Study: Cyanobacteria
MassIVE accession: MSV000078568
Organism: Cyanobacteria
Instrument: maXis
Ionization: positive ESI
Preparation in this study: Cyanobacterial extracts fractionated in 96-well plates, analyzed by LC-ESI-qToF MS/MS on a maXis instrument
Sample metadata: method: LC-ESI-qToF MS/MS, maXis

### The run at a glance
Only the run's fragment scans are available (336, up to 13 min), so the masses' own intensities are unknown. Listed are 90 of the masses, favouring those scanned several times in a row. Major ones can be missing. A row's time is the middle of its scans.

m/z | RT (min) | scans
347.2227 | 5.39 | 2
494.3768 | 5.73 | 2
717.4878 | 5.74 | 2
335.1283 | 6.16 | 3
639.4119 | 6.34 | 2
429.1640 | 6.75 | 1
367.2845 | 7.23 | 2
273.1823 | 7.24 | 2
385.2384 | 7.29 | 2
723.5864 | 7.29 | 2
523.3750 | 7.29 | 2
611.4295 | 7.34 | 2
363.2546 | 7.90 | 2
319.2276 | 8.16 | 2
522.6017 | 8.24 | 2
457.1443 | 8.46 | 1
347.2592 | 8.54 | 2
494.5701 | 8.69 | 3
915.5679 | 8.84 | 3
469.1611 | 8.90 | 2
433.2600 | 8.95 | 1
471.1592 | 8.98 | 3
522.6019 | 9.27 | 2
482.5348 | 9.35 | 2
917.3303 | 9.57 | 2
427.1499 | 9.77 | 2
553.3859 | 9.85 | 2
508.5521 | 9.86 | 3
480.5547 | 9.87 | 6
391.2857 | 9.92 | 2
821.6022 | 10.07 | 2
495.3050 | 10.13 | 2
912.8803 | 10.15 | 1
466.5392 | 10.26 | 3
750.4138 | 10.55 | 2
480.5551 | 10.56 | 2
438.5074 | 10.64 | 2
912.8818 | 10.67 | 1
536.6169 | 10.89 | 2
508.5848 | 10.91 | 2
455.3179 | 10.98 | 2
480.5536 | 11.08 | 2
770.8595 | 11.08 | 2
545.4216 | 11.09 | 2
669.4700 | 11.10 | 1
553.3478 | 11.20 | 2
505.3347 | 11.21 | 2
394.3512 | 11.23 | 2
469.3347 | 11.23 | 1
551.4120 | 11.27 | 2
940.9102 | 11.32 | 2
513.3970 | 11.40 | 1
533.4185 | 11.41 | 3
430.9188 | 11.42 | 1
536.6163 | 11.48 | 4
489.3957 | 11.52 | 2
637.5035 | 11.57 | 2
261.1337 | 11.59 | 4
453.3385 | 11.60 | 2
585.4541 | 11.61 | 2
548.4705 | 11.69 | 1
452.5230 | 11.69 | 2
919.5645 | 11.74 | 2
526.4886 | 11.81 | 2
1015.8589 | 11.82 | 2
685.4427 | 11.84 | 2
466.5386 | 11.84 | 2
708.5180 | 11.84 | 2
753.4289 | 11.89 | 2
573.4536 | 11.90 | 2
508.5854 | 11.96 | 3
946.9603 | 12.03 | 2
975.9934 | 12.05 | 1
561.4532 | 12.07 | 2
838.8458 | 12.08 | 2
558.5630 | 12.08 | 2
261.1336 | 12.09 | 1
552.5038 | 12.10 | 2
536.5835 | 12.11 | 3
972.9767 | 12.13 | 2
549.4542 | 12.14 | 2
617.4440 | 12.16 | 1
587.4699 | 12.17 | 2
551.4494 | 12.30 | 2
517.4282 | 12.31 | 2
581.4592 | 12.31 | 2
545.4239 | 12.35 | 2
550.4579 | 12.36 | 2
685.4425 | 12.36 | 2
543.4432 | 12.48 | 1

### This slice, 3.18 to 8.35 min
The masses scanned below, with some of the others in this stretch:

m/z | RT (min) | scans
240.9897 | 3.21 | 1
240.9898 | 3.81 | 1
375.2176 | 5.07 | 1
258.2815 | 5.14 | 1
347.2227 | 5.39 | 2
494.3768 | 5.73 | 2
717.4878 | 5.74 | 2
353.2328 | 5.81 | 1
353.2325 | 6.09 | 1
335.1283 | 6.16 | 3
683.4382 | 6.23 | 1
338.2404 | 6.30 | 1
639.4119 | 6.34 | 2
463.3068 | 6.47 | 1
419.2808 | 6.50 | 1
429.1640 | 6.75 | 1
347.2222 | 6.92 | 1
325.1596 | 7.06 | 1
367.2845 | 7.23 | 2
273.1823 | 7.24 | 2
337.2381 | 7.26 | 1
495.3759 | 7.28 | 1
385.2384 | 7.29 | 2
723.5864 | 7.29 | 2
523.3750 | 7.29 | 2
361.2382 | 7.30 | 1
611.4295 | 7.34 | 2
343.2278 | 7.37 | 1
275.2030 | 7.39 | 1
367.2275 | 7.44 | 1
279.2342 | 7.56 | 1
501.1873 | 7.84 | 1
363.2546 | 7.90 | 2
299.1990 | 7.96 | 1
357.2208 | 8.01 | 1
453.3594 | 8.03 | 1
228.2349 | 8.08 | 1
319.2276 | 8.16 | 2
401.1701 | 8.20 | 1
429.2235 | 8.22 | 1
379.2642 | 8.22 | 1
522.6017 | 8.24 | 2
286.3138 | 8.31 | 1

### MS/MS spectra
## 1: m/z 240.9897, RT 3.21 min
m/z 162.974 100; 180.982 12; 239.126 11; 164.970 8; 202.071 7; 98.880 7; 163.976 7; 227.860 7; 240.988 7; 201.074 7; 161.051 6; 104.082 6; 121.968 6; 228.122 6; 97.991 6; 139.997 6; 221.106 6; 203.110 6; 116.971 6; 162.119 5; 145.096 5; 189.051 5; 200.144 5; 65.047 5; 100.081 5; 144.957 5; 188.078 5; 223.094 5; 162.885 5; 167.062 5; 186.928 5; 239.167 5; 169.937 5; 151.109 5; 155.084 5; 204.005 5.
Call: Reads as inorganic or metal-containing ion. This scan alone may not settle the call.

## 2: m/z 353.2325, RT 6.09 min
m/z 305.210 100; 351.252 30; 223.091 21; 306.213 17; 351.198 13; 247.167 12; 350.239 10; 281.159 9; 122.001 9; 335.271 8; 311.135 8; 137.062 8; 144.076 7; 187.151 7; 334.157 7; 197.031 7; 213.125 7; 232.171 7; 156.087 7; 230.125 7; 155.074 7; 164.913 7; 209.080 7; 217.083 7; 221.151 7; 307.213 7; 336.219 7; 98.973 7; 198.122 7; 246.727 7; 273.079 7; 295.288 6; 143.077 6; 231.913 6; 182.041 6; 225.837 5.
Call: Tentative composition C20H33O5+.
Peak formulas, by exact mass: 305.210: C19H29O3+ (CH4O2 lost) | 247.167: C16H23O2+ (C4H10O3 lost) | 209.080: C11H13O4+ (C9H20O lost)

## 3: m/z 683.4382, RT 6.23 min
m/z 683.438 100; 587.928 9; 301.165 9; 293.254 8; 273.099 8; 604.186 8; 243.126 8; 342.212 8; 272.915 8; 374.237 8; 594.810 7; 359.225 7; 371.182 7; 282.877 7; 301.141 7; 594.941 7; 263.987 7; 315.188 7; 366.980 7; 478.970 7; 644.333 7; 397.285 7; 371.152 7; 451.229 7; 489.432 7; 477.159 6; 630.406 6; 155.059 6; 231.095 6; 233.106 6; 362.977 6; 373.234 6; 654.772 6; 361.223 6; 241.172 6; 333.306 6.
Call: Tentative composition C35H64NaO11+. Another ion of the same compound would help confirm this.

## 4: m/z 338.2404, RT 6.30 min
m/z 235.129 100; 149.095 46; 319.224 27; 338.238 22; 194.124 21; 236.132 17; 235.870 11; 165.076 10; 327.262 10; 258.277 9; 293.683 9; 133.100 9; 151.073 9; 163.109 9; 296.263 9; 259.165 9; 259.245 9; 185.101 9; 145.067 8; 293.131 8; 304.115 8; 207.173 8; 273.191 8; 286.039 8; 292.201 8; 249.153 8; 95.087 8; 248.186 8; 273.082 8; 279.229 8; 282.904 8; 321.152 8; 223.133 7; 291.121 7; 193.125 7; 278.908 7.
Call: Tentative composition C20H33O4+. What was isolated is the M+1 isotope of that ion.

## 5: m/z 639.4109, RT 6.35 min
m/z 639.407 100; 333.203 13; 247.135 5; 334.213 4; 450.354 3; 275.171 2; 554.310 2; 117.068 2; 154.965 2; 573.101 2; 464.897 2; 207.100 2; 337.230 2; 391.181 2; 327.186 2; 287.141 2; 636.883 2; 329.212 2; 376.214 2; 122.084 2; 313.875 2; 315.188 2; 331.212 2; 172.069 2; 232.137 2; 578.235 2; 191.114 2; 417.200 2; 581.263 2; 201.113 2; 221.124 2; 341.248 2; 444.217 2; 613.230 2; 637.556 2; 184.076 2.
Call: Tentative composition C33H60NaO10+. Another ion of the same compound would help confirm this.

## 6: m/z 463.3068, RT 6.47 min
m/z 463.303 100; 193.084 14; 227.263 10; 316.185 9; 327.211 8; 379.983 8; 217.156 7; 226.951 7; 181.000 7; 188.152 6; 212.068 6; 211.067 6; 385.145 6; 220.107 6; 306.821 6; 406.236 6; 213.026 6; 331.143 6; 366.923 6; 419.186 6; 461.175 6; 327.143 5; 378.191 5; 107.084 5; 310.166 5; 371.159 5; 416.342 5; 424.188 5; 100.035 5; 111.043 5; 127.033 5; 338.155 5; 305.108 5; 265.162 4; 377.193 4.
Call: Tentative composition C25H44NaO6+. Another ion of the same compound would help confirm this.

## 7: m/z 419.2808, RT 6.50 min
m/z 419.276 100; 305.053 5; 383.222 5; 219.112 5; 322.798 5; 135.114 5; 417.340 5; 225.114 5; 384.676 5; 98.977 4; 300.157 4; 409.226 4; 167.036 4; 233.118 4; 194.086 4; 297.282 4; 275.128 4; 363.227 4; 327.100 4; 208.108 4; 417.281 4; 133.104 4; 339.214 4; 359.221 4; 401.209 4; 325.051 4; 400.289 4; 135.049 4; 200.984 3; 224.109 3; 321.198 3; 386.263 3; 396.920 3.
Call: Tentative composition C23H40NaO5+. Another ion of the same compound would help confirm this.

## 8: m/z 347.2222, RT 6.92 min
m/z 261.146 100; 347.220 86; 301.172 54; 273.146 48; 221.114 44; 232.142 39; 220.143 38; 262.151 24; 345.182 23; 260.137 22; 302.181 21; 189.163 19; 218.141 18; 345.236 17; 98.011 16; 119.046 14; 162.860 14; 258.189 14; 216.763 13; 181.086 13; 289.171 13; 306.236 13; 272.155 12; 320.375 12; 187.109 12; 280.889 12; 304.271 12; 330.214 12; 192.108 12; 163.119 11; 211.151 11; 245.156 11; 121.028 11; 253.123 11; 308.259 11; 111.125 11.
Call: Tentative composition C21H31O4+. Some main peaks are unassigned, so the spectrum may be mixed.

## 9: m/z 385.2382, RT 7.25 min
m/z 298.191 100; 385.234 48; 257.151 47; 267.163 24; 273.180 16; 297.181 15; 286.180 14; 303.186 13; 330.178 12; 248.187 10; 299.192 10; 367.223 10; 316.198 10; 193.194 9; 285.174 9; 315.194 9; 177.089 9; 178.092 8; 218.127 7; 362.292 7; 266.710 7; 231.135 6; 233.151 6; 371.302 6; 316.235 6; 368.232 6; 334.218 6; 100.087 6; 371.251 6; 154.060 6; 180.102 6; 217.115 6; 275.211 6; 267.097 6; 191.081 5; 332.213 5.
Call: Tentative composition C22H34NaO4+. This scan alone may not settle the call.
Peak formulas, by exact mass: 385.234: precursor | 367.223: C22H32NaO3+ (H2O lost) | 273.180: C16H26NaO2+ (C6H8O2 lost) | 231.135: C13H20NaO2+ (C9H14O2 lost)

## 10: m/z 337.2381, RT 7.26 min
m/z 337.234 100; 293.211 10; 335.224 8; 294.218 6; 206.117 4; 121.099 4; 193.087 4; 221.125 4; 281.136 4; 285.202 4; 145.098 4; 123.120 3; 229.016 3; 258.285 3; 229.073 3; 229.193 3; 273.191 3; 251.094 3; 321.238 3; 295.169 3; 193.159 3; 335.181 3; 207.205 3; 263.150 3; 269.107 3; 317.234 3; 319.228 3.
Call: Tentative composition C20H33O4+.

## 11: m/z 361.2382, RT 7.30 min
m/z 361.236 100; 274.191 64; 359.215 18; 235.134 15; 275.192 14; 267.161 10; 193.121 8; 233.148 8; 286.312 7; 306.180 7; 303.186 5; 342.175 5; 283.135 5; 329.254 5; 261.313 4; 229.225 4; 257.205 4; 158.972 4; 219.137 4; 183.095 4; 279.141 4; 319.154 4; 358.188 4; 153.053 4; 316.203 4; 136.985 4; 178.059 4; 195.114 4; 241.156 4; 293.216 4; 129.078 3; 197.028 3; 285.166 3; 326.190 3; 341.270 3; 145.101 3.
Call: Tentative composition C22H33O4+. This scan alone may not settle the call.
Peak formulas, by exact mass: 361.236: precursor | 267.161: C15H23O4+ (C7H10 lost) | 241.156: C17H21O+ (C5H12O3 lost) | 235.134: C14H19O3+ (C8H14O lost) | 219.137: C14H19O2+ (C8H14O2 lost) | 193.121: C12H17O2+ (C10H16O2 lost) | 153.053: C8H9O3+ | 145.101: C11H13+

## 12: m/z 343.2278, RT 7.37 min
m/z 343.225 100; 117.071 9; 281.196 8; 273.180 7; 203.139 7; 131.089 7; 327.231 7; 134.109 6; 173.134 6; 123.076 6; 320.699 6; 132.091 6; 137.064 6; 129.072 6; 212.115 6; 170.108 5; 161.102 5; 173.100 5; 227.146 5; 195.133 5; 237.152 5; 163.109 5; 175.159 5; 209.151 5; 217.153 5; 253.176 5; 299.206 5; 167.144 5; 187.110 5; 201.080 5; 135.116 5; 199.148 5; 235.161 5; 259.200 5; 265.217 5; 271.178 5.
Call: Tentative composition C22H31O3+. This scan alone may not settle the call.

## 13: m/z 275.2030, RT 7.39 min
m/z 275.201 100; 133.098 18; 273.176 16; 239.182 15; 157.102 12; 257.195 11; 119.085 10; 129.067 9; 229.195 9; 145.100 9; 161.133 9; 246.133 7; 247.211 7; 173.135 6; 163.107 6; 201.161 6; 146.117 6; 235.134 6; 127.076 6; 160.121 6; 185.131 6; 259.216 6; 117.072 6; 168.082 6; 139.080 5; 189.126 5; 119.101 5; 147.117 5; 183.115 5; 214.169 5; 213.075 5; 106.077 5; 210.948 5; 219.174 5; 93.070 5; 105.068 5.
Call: Tentative composition C18H27O2+.

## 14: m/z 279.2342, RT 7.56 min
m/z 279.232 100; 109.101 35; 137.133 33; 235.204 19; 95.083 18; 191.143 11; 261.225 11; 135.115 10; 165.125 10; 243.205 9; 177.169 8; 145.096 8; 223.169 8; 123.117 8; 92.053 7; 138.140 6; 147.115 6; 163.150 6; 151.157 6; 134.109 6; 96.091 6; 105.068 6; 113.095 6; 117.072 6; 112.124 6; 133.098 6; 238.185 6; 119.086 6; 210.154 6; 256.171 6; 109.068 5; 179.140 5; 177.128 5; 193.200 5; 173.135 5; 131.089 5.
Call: Composition C18H31O2+; not identified further.
Peak formulas, by exact mass: 279.232: precursor | 235.204: C16H27O+ (C2H4O lost) | 223.169: C14H23O2+ (C4H8 lost) | 191.143: C13H19O+ (C5H12O lost) | 177.128: C12H17O+ (C6H14O lost) | 165.125: C11H17O+ (C7H14O lost) | 163.150: C12H19+ (C6H12O2 lost) | 137.133: C10H17+ (C8H14O2 lost) | 123.117: C9H15+ (C9H16O2 lost) | 119.086: C9H11+ (C9H20O2 lost) | 117.072: C9H9+ | 113.095: C7H13O+ (C11H18O lost) | 109.101: C8H13+ (C10H18O2 lost) | 105.068: C8H9+ (C10H22O2 lost)

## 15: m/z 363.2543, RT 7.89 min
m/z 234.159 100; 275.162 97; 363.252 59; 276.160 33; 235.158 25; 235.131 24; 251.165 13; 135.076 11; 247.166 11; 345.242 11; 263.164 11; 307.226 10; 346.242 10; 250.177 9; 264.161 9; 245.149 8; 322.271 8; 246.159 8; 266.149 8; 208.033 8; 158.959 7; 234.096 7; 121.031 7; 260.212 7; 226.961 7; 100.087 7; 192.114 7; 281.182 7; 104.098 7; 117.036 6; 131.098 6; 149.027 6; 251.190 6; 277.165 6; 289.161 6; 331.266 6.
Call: Ion C20H36NaO4+, likely [M+Na]+ of C20H36O4; structure open.
Peak formulas, by exact mass: 363.252: precursor | 345.242: C20H34NaO3+ (H2O lost) | 275.162: C15H24NaO3+ (C5H12O lost) | 263.164: C14H24NaO3+ (C6H12O lost) | 251.165: C15H23O3+ | 247.166: C14H24NaO2+ (C6H12O2 lost) | 245.149: C14H22NaO2+ (C6H14O2 lost) | 235.131: C12H20NaO3+ (C8H16O lost) | 135.076: C7H12NaO+

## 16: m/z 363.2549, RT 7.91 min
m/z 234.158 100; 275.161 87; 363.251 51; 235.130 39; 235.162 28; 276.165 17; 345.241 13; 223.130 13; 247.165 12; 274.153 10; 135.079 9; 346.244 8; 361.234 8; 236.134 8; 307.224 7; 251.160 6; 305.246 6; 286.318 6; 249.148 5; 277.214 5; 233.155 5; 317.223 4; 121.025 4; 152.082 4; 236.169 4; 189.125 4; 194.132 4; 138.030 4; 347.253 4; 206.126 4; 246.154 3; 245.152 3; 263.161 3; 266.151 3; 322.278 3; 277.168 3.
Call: Ion C20H36NaO4+, likely [M+Na]+ of C20H36O4; structure open.
Peak formulas, by exact mass: 363.251: precursor | 345.241: C20H34NaO3+ (H2O lost) | 275.161: C15H24NaO3+ (C5H12O lost) | 251.160: C13H24NaO3+ (C7H12O lost) | 249.148: C13H22NaO3+ (C7H14O lost) | 247.165: C14H24NaO2+ (C6H12O2 lost) | 235.130: C12H20NaO3+ (C8H16O lost) | 121.025: C5H6NaO2+

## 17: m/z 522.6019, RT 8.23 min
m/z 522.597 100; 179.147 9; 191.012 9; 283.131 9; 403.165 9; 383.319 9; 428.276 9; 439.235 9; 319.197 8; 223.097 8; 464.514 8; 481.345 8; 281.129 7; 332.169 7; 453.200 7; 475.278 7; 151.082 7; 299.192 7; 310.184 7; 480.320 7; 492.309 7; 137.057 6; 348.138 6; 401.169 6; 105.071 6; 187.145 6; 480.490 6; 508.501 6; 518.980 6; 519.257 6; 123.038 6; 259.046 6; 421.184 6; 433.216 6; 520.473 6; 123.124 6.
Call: Tentative composition C36H76N+. This scan alone may not settle the call.

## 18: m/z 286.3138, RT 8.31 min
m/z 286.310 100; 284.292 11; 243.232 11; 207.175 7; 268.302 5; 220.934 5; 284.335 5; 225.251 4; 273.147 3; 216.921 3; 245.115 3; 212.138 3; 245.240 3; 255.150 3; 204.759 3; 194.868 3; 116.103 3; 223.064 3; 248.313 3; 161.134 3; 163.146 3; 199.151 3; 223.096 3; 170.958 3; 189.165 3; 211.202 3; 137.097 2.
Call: Tentative composition C18H40NO+. This scan alone may not settle the call.

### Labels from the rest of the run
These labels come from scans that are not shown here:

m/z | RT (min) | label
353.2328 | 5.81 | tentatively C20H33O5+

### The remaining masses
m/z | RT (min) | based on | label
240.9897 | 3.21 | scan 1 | probably an inorganic or metal-containing ion
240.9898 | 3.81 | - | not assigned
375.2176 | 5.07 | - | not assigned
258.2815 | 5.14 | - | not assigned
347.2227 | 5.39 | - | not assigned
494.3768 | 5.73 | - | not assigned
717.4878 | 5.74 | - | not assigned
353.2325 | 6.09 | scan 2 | tentatively C20H33O5+
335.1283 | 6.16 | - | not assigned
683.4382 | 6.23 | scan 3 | tentatively C35H64NaO11+
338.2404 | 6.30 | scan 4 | perhaps an isotope peak of C20H33O4+
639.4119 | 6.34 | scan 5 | tentatively C33H60NaO10+
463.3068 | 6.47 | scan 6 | tentatively C25H44NaO6+
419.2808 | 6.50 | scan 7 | tentatively C23H40NaO5+
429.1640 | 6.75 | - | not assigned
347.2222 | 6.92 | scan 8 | tentatively C21H31O4+ (the spectrum may be mixed)
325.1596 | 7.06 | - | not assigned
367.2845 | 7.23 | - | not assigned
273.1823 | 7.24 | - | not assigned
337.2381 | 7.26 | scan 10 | tentatively C20H33O4+
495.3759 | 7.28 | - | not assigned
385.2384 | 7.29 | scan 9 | tentatively C22H34NaO4+
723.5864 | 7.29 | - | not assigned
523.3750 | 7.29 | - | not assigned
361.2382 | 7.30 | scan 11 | tentatively C22H33O4+
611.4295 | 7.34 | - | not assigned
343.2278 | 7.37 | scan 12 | tentatively C22H31O3+
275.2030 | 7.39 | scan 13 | tentatively C18H27O2+
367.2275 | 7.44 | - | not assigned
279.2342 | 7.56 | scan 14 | C18H31O2+
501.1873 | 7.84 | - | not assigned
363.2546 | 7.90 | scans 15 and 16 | probably C20H36O4 [M+Na]+
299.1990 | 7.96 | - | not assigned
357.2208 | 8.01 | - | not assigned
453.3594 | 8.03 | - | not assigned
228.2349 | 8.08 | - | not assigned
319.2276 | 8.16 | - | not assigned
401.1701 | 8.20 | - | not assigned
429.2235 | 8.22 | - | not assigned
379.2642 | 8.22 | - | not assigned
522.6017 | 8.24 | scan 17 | tentatively C36H76N+
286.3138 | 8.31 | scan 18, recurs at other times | tentatively C18H40NO+ (perhaps background, or a peak's tail)